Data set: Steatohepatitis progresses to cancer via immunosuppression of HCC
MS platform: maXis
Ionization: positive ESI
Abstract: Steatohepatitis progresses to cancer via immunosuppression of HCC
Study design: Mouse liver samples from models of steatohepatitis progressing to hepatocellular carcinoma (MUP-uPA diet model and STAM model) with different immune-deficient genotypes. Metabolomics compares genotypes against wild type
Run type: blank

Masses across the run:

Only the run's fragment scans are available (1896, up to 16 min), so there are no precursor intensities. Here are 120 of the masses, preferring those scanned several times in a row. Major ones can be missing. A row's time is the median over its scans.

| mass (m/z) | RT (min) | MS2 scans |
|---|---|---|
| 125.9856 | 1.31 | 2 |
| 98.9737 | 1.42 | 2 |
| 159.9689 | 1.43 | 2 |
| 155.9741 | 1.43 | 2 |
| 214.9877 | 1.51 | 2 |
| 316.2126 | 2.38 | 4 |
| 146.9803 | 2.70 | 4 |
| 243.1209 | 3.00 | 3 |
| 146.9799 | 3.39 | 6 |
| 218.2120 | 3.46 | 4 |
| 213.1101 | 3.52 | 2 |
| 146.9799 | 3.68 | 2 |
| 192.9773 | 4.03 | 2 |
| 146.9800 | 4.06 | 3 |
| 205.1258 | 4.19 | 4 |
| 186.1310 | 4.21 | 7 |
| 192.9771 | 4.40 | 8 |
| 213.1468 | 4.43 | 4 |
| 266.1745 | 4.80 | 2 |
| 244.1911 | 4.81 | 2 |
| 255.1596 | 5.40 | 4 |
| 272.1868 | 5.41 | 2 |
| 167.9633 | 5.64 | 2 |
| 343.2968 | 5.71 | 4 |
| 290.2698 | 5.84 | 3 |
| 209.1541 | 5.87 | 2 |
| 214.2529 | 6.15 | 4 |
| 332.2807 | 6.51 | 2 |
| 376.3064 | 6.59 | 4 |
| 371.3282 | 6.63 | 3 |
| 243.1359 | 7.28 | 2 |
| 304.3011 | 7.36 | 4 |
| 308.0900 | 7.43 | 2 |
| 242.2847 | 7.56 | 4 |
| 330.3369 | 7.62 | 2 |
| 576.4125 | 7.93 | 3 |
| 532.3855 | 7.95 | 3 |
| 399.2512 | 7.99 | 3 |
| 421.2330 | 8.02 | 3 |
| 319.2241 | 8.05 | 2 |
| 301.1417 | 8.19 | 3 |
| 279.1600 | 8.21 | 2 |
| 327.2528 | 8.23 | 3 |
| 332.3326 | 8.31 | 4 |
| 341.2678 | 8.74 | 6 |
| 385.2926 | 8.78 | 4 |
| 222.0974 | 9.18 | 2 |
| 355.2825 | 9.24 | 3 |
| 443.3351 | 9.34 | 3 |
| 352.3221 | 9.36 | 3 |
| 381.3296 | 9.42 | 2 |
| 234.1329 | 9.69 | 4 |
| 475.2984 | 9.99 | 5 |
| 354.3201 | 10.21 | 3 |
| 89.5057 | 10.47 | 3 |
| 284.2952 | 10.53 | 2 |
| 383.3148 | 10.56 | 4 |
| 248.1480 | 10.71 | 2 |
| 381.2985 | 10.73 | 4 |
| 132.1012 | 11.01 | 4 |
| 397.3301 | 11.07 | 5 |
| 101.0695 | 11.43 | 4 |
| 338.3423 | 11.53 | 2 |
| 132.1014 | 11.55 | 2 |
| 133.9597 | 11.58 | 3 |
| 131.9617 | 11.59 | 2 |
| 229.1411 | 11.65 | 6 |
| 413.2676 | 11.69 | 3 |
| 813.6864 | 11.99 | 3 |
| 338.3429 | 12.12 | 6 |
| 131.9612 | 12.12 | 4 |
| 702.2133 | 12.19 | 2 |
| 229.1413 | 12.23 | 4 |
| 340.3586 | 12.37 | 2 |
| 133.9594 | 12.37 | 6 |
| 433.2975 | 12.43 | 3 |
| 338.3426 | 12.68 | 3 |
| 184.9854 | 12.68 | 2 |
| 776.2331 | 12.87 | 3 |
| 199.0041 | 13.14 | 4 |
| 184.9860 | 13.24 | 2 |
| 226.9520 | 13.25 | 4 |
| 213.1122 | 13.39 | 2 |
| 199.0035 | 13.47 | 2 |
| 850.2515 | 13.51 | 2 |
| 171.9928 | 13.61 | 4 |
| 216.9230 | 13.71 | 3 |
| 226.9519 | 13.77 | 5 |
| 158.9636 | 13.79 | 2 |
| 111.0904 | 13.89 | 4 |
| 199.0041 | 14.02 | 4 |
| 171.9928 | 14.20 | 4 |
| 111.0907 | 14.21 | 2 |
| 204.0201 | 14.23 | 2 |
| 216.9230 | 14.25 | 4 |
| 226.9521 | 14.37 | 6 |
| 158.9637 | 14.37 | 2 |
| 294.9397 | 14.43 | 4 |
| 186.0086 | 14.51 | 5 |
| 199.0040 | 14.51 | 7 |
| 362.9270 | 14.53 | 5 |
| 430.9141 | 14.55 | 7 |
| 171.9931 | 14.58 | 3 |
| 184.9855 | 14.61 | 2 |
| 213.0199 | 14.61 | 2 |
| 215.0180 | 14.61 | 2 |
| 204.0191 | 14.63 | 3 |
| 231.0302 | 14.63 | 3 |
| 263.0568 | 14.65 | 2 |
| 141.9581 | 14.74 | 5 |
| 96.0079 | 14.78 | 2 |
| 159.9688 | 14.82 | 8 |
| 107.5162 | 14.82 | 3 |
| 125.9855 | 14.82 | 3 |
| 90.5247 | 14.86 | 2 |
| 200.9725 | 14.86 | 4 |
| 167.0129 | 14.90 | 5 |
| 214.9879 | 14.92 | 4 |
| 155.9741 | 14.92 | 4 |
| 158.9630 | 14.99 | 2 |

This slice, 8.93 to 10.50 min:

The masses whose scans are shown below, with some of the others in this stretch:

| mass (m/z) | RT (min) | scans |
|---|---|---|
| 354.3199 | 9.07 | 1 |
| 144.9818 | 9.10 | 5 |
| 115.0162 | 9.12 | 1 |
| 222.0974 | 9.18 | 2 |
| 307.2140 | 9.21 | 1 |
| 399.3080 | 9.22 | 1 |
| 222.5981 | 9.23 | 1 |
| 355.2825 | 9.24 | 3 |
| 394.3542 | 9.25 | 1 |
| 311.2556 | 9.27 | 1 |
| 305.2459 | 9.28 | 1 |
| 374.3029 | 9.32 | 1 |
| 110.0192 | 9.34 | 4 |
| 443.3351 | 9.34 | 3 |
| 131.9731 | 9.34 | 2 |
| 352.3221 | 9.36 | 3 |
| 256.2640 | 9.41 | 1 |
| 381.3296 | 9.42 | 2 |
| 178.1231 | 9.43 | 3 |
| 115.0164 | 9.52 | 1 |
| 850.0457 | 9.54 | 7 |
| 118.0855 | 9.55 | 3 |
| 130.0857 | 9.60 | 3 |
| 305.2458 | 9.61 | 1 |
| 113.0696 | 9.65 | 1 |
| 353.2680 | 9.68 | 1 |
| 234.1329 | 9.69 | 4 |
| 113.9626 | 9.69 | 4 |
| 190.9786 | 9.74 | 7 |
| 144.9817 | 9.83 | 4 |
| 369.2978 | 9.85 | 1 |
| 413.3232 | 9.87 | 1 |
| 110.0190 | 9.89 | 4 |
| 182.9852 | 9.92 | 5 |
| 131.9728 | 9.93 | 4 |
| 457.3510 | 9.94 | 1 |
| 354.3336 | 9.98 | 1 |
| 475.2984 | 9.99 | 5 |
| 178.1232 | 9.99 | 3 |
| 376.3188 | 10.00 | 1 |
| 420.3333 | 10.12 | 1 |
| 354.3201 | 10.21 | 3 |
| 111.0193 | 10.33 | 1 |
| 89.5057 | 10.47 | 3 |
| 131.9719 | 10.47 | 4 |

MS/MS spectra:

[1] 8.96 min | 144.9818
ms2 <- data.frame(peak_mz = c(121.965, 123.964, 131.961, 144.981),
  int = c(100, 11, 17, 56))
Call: Reads as inorganic or metal-containing ion. (p = 0.80)

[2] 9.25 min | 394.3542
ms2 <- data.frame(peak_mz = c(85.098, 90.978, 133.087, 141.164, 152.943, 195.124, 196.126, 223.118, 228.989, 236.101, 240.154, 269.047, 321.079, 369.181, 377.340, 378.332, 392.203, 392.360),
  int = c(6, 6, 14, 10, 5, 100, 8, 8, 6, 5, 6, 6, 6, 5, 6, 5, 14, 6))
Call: Best ion formula, uncertain: C21H48NO5+. (p = 0.57).
Candidates for C21H44O5 [M+NH4]+, with the chance of each: 2-[2-[2-(2-tridecoxyethoxy)ethoxy]ethoxy]ethanol, CCCCCCCCCCCCCOCCOCCOCCOCCO: 38%; not listed: 62%
Peak assignments: 141.164 C10H21+; 195.124 C8H19O5+

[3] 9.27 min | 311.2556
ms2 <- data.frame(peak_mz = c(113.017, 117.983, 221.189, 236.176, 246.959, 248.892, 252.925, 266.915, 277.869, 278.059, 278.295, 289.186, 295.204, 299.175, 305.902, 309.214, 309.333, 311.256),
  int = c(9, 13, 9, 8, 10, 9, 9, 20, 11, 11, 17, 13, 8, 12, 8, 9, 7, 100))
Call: Best ion formula, uncertain: C19H35O3+. May be an in-source fragment.

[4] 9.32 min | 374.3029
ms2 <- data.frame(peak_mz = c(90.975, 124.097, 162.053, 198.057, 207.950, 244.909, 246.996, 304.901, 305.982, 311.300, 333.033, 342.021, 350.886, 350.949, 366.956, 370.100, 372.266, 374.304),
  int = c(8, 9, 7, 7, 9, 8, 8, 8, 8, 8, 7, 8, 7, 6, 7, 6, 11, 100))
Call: Best ion formula, uncertain: C22H41NNaO2+. Another ion of the same compound would help confirm this.

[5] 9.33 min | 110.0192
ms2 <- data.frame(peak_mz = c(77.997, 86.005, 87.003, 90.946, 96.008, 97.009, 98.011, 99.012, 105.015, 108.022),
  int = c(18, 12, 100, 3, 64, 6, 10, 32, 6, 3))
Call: Reads as inorganic or metal-containing ion. (p = 0.81)

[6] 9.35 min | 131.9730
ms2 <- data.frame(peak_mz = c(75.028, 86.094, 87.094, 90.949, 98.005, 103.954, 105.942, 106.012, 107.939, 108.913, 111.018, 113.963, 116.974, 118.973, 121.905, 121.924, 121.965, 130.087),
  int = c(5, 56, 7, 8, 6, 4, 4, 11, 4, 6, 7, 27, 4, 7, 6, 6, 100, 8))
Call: Reads as inorganic or metal-containing ion. (p = 0.80)

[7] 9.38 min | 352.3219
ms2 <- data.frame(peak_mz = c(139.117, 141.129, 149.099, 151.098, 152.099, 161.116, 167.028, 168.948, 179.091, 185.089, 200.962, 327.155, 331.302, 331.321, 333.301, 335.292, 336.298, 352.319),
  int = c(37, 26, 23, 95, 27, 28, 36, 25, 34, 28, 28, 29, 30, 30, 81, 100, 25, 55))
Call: Best ion formula, uncertain: C22H42NO2+. Much of the strong signal is not assigned to this ion.

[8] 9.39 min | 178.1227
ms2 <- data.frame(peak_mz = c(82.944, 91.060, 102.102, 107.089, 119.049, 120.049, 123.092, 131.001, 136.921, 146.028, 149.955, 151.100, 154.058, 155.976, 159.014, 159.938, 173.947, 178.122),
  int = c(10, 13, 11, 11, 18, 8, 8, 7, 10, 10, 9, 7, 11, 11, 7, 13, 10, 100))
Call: The ion is C11H16NO+. This scan alone may not settle the call.

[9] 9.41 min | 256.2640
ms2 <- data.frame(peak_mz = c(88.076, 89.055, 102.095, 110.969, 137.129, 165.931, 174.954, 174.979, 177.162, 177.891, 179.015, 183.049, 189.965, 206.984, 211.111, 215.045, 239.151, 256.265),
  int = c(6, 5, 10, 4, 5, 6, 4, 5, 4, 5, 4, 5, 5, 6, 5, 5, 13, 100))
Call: The ion is C16H34NO+. This scan alone may not settle the call.

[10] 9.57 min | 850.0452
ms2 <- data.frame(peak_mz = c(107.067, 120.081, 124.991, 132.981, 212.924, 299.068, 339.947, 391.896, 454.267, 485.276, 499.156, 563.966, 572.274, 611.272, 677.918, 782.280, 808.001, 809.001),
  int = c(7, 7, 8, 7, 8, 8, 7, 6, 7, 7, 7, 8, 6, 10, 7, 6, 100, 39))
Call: Precursor loses C3H6 to 808.001.

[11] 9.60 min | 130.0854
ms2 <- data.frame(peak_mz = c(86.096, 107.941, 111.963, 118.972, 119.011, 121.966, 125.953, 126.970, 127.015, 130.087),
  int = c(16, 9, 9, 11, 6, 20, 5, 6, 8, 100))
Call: Best ion formula, uncertain: C6H12NO2+. This scan alone may not settle the call.

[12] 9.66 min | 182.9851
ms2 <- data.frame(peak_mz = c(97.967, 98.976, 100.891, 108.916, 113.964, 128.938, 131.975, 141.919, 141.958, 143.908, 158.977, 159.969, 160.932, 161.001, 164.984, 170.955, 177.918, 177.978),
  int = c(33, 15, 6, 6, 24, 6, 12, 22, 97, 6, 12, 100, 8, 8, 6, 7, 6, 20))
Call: Reads as inorganic or metal-containing ion. (p = 0.80)

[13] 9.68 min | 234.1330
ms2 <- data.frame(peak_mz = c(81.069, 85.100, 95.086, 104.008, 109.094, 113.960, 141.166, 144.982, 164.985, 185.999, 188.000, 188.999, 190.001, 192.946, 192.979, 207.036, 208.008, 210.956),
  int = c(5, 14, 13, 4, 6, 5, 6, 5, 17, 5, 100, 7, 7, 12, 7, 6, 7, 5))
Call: Not annotated.

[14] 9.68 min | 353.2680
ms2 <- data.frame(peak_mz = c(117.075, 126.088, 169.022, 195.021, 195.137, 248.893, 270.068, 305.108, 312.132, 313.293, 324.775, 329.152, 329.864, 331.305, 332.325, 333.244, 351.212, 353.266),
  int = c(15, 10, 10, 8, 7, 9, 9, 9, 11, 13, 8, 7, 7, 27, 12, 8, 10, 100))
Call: Best ion formula, uncertain: C21H37O4+. This scan alone may not settle the call.

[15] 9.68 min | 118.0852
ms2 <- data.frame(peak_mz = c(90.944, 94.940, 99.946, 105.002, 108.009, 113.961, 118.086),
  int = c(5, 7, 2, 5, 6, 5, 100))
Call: The ion is C5H12NO2+. This scan alone may not settle the call.

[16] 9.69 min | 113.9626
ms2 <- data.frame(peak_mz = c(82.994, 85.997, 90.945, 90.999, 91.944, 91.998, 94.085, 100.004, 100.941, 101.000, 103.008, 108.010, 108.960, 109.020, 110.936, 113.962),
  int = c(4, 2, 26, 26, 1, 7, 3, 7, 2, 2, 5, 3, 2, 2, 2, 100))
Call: Reads as inorganic or metal-containing ion. This scan alone may not settle the call. (p = 0.50)

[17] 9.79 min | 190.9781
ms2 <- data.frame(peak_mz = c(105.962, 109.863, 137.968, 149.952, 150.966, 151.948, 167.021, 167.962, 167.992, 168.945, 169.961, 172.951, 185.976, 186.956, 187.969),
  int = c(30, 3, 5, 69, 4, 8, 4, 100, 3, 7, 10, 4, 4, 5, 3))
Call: Reads as inorganic or metal-containing ion. (p = 0.80)

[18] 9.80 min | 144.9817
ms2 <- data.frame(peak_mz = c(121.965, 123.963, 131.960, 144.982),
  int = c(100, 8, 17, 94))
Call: Reads as inorganic or metal-containing ion. (p = 0.80)

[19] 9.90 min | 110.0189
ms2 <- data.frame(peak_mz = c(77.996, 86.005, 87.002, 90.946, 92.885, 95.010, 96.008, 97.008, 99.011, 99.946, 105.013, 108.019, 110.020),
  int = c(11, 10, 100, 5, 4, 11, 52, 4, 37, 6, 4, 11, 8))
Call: Reads as inorganic or metal-containing ion. (p = 0.81)

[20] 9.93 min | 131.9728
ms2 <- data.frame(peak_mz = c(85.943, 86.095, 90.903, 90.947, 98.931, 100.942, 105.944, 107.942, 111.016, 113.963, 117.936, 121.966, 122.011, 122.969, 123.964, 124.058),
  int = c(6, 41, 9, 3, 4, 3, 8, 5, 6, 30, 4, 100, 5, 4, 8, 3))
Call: Reads as inorganic or metal-containing ion. (p = 0.80)

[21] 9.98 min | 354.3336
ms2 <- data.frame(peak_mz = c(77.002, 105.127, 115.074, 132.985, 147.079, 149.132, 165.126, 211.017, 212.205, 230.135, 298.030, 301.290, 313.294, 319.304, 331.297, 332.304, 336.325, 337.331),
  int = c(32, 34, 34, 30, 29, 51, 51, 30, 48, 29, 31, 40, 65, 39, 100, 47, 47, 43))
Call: Best ion formula, uncertain: C22H44NO2+. The call may need more than this one scan.

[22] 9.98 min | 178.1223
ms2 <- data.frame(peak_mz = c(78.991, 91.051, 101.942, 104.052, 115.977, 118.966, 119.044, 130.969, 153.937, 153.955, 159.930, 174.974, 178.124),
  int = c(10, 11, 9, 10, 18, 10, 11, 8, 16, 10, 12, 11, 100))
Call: The ion is C11H16NO+. This scan alone may not settle the call.

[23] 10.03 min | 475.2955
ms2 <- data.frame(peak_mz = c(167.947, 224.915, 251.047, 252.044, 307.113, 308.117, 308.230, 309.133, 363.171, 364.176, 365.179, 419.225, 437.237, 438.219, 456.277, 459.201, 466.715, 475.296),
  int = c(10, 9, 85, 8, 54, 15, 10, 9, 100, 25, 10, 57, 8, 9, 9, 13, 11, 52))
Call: Best ion formula, uncertain: C28H44O4P+. This scan alone may not settle the call. (p = 0.81).
Candidates for C28H43O4P [M+H]+, with the chance of each: bis(2,4-ditert-butylphenyl) hydrogen phosphate, CC(C)(C)c1ccc(OP(=O)(O)Oc2ccc(C(C)(C)C)cc2C(C)(C)C)c(C(C)(C)C)c1: 7%; CC(C)(C)CC(C)(C)c1ccc(OP(=O)(O)Oc2ccc(C(C)(C)CC(C)(C)C)cc2)cc1: 5%; not listed: 88%
Peak assignments: 363.171 C20H28O4P+; 475.296 C28H44O4P+ precursor

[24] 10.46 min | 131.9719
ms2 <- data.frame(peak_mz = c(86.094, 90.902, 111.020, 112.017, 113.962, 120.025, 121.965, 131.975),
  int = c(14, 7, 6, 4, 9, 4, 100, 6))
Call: Reads as inorganic or metal-containing ion. (p = 0.80)

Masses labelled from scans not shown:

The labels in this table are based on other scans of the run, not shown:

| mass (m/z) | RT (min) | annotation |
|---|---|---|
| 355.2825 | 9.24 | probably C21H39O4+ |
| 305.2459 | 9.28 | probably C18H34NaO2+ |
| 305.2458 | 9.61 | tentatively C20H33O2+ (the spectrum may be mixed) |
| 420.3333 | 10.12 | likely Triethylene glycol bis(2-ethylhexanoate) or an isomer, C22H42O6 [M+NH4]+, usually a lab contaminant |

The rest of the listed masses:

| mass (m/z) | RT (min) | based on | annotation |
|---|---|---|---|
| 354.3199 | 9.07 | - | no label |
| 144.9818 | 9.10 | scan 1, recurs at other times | probably an inorganic or metal-containing ion (perhaps background, or a peak's tail) |
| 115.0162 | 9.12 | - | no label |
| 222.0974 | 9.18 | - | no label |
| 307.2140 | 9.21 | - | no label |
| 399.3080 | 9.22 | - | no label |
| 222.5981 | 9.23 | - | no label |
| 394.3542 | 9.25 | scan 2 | tentatively C21H48NO5+ |
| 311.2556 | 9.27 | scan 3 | tentatively C19H35O3+ |
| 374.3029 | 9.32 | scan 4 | tentatively C22H41NNaO2+ |
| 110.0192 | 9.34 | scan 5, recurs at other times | probably an inorganic or metal-containing ion (perhaps background, or a peak's tail) |
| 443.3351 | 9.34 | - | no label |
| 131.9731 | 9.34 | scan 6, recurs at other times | probably an inorganic or metal-containing ion (perhaps background, or a peak's tail) |
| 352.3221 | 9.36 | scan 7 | tentatively C22H42NO2+ (the spectrum may be mixed) |
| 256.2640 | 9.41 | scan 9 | probably C16H34NO+ |
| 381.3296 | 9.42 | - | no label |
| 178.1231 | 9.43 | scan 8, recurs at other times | probably C11H16NO+ (perhaps background, or a peak's tail) |
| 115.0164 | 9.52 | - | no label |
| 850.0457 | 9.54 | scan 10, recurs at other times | no label (perhaps background, or a peak's tail) |
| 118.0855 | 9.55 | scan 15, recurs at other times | probably C5H12NO2+ (perhaps background, or a peak's tail) |
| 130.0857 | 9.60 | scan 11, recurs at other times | tentatively C6H12NO2+ (perhaps background, or a peak's tail) |
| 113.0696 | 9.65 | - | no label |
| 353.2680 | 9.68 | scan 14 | tentatively C21H37O4+ |
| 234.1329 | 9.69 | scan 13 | no label |
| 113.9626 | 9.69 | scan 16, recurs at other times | probably an inorganic or metal-containing ion (perhaps background, or a peak's tail) |
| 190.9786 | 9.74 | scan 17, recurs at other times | probably an inorganic or metal-containing ion (perhaps background, or a peak's tail) |
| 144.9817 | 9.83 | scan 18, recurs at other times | probably an inorganic or metal-containing ion (perhaps background, or a peak's tail) |
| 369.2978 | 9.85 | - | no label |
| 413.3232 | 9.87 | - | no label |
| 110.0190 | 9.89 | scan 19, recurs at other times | probably an inorganic or metal-containing ion (perhaps background, or a peak's tail) |
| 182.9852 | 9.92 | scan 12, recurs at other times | probably an inorganic or metal-containing ion (perhaps background, or a peak's tail) |
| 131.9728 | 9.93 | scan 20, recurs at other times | probably an inorganic or metal-containing ion (perhaps background, or a peak's tail) |
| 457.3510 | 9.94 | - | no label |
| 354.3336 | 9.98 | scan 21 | tentatively C22H44NO2+ |
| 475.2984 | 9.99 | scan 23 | tentatively C28H44O4P+ |
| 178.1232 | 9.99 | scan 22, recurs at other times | probably C11H16NO+ (perhaps background, or a peak's tail) |
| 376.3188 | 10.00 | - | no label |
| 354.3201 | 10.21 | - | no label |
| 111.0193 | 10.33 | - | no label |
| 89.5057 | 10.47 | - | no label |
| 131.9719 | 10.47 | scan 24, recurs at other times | probably an inorganic or metal-containing ion (perhaps background, or a peak's tail) |